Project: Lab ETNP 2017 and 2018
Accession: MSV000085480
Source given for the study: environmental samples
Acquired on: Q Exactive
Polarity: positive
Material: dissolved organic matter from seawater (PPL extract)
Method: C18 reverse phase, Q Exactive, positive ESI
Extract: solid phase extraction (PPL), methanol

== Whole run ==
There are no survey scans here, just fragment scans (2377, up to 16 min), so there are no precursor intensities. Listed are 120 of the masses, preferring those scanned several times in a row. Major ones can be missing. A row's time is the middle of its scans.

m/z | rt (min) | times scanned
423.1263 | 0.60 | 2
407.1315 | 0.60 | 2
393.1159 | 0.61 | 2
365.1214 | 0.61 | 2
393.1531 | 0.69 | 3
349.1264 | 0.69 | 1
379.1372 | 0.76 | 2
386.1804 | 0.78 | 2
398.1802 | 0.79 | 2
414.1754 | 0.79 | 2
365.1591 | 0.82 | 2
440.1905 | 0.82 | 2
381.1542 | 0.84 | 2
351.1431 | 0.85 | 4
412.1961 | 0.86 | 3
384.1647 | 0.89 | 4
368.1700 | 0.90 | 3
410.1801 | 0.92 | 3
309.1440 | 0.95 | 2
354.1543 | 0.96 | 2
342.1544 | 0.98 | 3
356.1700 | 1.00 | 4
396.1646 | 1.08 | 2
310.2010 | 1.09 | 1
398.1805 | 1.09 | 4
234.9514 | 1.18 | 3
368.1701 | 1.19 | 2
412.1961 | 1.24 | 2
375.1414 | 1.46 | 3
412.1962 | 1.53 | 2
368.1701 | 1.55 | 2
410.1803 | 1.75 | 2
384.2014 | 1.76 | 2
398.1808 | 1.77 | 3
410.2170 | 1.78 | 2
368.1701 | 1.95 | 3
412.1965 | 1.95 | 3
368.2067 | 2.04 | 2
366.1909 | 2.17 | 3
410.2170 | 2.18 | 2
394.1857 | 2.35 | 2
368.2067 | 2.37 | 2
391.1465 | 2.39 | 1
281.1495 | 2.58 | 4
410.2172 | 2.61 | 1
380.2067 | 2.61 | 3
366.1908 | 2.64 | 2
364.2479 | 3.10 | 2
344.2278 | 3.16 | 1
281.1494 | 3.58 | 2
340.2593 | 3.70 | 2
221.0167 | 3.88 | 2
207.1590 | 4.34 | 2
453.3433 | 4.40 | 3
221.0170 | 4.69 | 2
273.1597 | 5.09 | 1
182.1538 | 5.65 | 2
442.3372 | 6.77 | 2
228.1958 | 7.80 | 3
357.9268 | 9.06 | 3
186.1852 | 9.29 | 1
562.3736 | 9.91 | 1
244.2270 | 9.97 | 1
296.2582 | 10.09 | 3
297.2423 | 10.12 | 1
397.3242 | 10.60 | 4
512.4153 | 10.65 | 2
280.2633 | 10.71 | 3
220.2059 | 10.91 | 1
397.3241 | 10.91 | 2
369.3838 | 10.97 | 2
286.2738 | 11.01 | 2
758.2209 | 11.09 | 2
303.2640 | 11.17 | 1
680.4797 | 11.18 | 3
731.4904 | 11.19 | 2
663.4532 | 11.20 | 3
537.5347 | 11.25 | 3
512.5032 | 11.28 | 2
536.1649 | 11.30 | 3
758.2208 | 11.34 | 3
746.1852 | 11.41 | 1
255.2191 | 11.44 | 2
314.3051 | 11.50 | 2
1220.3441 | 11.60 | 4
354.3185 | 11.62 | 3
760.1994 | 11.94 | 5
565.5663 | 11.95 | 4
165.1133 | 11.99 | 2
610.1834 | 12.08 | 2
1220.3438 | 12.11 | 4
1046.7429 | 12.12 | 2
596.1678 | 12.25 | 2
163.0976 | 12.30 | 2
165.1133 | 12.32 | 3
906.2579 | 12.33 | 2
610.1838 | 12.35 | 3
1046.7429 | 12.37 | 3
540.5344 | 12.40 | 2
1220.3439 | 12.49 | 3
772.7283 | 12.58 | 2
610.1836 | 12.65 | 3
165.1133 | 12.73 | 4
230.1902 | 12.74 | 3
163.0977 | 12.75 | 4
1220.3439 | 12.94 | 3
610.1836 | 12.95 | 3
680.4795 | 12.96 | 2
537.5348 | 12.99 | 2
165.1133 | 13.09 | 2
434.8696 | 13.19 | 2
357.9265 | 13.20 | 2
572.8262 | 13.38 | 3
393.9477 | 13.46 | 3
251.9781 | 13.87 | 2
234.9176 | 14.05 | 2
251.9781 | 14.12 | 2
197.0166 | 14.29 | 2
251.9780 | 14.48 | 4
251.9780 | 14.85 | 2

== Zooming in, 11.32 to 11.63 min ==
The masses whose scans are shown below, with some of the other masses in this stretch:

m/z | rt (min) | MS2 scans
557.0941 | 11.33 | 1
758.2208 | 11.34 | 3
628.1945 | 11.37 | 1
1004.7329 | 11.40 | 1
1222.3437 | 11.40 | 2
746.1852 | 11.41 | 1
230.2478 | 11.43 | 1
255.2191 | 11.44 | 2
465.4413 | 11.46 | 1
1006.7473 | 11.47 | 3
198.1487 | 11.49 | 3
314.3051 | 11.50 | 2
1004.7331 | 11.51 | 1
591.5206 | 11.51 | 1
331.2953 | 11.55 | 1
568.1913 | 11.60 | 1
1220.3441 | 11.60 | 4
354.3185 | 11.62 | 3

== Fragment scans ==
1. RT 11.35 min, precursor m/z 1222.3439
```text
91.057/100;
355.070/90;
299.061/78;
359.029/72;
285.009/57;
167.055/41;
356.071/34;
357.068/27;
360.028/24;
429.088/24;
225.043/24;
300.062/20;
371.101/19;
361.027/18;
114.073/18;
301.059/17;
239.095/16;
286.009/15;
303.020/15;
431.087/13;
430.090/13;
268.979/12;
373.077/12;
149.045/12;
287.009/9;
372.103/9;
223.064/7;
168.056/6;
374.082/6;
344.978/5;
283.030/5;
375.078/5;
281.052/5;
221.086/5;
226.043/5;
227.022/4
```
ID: Reads as siloxane background ion.

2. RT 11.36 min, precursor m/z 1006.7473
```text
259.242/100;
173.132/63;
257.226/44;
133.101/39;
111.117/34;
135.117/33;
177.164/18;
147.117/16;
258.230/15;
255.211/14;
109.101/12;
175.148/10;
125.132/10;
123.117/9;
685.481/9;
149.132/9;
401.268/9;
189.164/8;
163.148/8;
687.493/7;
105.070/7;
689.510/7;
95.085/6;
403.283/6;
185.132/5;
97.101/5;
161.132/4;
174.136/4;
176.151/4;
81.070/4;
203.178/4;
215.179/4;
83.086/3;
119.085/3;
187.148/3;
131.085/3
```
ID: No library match. No confident formula. Low-mass fragments fit 173.132 C13H17+, 163.148 C12H19+, 149.132 C11H17+, 147.117 C11H15+, 135.117 C10H15+, 133.101 C10H13+, 125.132 C9H17+, 123.117 C9H15+, 111.117 C8H15+, 109.101 C8H13+, 105.070 C8H9+, 95.085 C7H11+.

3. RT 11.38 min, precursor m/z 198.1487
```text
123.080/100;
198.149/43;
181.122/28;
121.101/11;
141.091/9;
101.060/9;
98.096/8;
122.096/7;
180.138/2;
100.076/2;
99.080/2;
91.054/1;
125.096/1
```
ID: The ion is C11H20NO2+.
Fragment ions: 198.149 = precursor; 181.122 = C11H17O2+ (loss of NH3); 141.091 = C8H13O2+ (loss of C3H7N); 123.080 = C8H11O+ (loss of C3H9NO); 122.096 = C8H12N+ (loss of C3H8O2); 121.101 = C9H13+ (loss of C2H7NO2); 101.060 = C5H9O2+ (loss of C6H11N); 98.096 = C6H12N+

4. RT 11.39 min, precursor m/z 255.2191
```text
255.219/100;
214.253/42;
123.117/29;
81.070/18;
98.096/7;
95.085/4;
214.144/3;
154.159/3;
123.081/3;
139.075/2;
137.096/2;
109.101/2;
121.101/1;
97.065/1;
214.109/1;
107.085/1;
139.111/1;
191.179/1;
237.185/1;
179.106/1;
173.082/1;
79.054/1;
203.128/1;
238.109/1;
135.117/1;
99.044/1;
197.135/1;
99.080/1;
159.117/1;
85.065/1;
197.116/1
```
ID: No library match. No confident formula. Low-mass fragments fit 154.159 C10H20N+, 98.096 C6H12N+.

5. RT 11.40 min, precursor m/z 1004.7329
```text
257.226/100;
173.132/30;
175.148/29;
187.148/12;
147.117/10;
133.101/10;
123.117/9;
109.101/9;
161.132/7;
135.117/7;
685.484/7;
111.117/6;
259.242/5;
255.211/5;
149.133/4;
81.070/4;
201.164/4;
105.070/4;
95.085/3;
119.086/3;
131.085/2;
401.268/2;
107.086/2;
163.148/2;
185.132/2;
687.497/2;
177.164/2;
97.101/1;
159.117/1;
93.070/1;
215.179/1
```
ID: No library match. No confident formula. Low-mass fragments fit 173.132 C13H17+, 161.132 C12H17+, 147.117 C11H15+, 135.117 C10H15+, 133.101 C10H13+, 123.117 C9H15+, 111.117 C8H15+, 109.101 C8H13+.

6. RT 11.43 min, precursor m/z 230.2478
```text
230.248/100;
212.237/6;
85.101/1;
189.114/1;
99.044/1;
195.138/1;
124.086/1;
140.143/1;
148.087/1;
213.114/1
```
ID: Ion C14H32NO+, likely [M+H]+ of C14H31NO; structure open.
Possible structures for C14H31NO [M+H]+ (probability): 14-aminotetradecan-1-ol, NCCCCCCCCCCCCCCO, p=0.11; 1-(dimethylamino)dodecan-2-ol, CCCCCCCCCCC(O)CN(C)C, p=0.04; not listed, p=0.85
Fragment ions: 230.248 = precursor; 212.237 = C14H30N+ (loss of H2O); 85.101 = C6H13+

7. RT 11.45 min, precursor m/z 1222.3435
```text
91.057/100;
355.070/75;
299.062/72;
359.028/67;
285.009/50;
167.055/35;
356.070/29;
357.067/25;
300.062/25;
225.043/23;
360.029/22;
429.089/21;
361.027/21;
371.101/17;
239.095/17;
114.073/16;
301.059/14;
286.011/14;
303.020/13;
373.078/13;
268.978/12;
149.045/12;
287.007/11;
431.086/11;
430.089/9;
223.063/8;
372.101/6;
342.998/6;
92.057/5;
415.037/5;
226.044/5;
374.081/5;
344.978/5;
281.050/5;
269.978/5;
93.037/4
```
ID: Reads as siloxane background ion.

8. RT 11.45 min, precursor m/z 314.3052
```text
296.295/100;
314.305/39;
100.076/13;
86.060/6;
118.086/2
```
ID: Ion C19H40NO2+, likely [M+H]+ of C19H39NO2; structure open.
Fragment ions: 314.305 = precursor; 296.295 = C19H38NO+ (loss of H2O); 100.076 = C5H10NO+; 86.060 = C4H8NO+

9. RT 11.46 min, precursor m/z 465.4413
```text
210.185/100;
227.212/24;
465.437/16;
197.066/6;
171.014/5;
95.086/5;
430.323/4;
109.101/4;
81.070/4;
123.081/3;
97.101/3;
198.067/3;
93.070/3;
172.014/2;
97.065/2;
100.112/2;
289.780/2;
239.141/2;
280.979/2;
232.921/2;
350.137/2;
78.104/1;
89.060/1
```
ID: The ion is C29H57N2O2+.
Fragment ions: 465.437 = precursor; 227.212 = C13H27N2O+; 210.185 = C13H24NO+; 95.086 = C7H11+

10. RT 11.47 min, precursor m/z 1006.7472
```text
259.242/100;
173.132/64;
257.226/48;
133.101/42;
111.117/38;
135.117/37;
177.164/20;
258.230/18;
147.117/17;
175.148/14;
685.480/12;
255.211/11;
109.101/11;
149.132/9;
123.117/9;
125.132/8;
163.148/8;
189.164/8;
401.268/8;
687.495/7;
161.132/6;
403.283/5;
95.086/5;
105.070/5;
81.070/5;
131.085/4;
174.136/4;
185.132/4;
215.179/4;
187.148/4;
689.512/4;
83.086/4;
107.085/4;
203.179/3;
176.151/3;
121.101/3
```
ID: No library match. No confident formula. Low-mass fragments fit 173.132 C13H17+, 163.148 C12H19+, 161.132 C12H17+, 149.132 C11H17+, 147.117 C11H15+, 135.117 C10H15+, 133.101 C10H13+, 125.132 C9H17+, 123.117 C9H15+, 111.117 C8H15+, 109.101 C8H13+, 105.070 C8H9+, 95.086 C7H11+.

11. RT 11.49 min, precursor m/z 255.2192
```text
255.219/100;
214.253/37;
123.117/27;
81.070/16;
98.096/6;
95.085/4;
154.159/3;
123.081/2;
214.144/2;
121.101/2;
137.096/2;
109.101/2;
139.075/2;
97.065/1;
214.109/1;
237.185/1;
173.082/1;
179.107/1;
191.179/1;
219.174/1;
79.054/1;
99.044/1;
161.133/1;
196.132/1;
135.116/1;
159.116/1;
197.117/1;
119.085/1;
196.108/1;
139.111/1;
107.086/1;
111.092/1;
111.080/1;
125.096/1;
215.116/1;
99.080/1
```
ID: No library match. No confident formula. Low-mass fragments fit 154.159 C10H20N+, 98.096 C6H12N+.

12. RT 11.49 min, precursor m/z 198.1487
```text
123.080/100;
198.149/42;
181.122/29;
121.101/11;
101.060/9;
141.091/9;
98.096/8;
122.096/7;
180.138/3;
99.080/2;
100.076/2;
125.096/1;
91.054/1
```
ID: The ion is C11H20NO2+.
Fragment ions: 198.149 = precursor; 181.122 = C11H17O2+ (loss of NH3); 141.091 = C8H13O2+ (loss of C3H7N); 123.080 = C8H11O+ (loss of C3H9NO); 122.096 = C8H12N+ (loss of C3H8O2); 121.101 = C9H13+ (loss of C2H7NO2); 101.060 = C5H9O2+ (loss of C6H11N); 98.096 = C6H12N+

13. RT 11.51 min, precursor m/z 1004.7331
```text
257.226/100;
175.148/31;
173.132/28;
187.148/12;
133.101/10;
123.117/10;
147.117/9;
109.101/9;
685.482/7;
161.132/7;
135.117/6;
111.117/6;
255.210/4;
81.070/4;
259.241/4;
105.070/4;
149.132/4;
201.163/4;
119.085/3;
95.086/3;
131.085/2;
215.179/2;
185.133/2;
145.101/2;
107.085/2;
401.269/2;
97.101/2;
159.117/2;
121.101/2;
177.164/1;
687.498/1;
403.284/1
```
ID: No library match. No confident formula. Low-mass fragments fit 173.132 C13H17+, 161.132 C12H17+, 147.117 C11H15+, 135.117 C10H15+, 133.101 C10H13+, 123.117 C9H15+, 111.117 C8H15+, 109.101 C8H13+.

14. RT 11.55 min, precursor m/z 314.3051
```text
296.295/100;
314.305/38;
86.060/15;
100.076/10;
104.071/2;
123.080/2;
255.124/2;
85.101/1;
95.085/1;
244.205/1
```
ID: Ion C19H40NO2+, likely [M+H]+ of C19H39NO2; structure open.
Fragment ions: 314.305 = precursor; 296.295 = C19H38NO+ (loss of H2O); 100.076 = C5H10NO+; 86.060 = C4H8NO+

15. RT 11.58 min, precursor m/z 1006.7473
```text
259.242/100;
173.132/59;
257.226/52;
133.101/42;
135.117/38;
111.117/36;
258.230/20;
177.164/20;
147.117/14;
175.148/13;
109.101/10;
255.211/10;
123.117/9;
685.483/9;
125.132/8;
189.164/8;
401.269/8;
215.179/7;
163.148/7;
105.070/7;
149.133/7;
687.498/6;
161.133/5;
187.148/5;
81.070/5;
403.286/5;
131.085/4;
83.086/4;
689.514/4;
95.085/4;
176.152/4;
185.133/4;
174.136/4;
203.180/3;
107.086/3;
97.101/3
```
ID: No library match. No confident formula. Low-mass fragments fit 173.132 C13H17+, 163.148 C12H19+, 161.133 C12H17+, 149.133 C11H17+, 147.117 C11H15+, 135.117 C10H15+, 133.101 C10H13+, 125.132 C9H17+, 123.117 C9H15+, 111.117 C8H15+, 109.101 C8H13+, 105.070 C8H9+.

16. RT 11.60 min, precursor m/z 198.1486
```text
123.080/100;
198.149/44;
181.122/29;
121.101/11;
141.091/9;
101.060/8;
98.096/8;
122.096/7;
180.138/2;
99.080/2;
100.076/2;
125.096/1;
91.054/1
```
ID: The ion is C11H20NO2+.
Fragment ions: 198.149 = precursor; 181.122 = C11H17O2+ (loss of NH3); 141.091 = C8H13O2+ (loss of C3H7N); 123.080 = C8H11O+ (loss of C3H9NO); 122.096 = C8H12N+ (loss of C3H8O2); 121.101 = C9H13+ (loss of C2H7NO2); 101.060 = C5H9O2+ (loss of C6H11N); 98.096 = C6H12N+

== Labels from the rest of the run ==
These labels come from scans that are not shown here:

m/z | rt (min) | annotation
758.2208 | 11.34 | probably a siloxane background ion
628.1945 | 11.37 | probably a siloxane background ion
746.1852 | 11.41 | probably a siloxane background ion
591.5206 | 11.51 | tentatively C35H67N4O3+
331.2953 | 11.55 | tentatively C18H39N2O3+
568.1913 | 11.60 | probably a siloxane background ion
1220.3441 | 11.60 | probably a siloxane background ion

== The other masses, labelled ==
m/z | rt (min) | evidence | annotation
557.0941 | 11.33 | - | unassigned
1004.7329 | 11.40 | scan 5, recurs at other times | unassigned (perhaps background, or a peak's tail)
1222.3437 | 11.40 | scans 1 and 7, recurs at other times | probably a siloxane background ion (perhaps background, or a peak's tail)
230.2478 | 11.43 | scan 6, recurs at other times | probably C14H31NO [M+H]+ (perhaps background, or a peak's tail)
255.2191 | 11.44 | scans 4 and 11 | unassigned
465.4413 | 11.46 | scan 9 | C29H57N2O2+
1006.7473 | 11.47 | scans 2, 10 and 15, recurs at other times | unassigned (perhaps background, or a peak's tail)
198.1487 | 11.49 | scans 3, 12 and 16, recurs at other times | C11H20NO2+ (perhaps background, or a peak's tail)
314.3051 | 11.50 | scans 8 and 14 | probably C19H39NO2 [M+H]+
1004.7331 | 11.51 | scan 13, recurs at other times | unassigned (perhaps background, or a peak's tail)
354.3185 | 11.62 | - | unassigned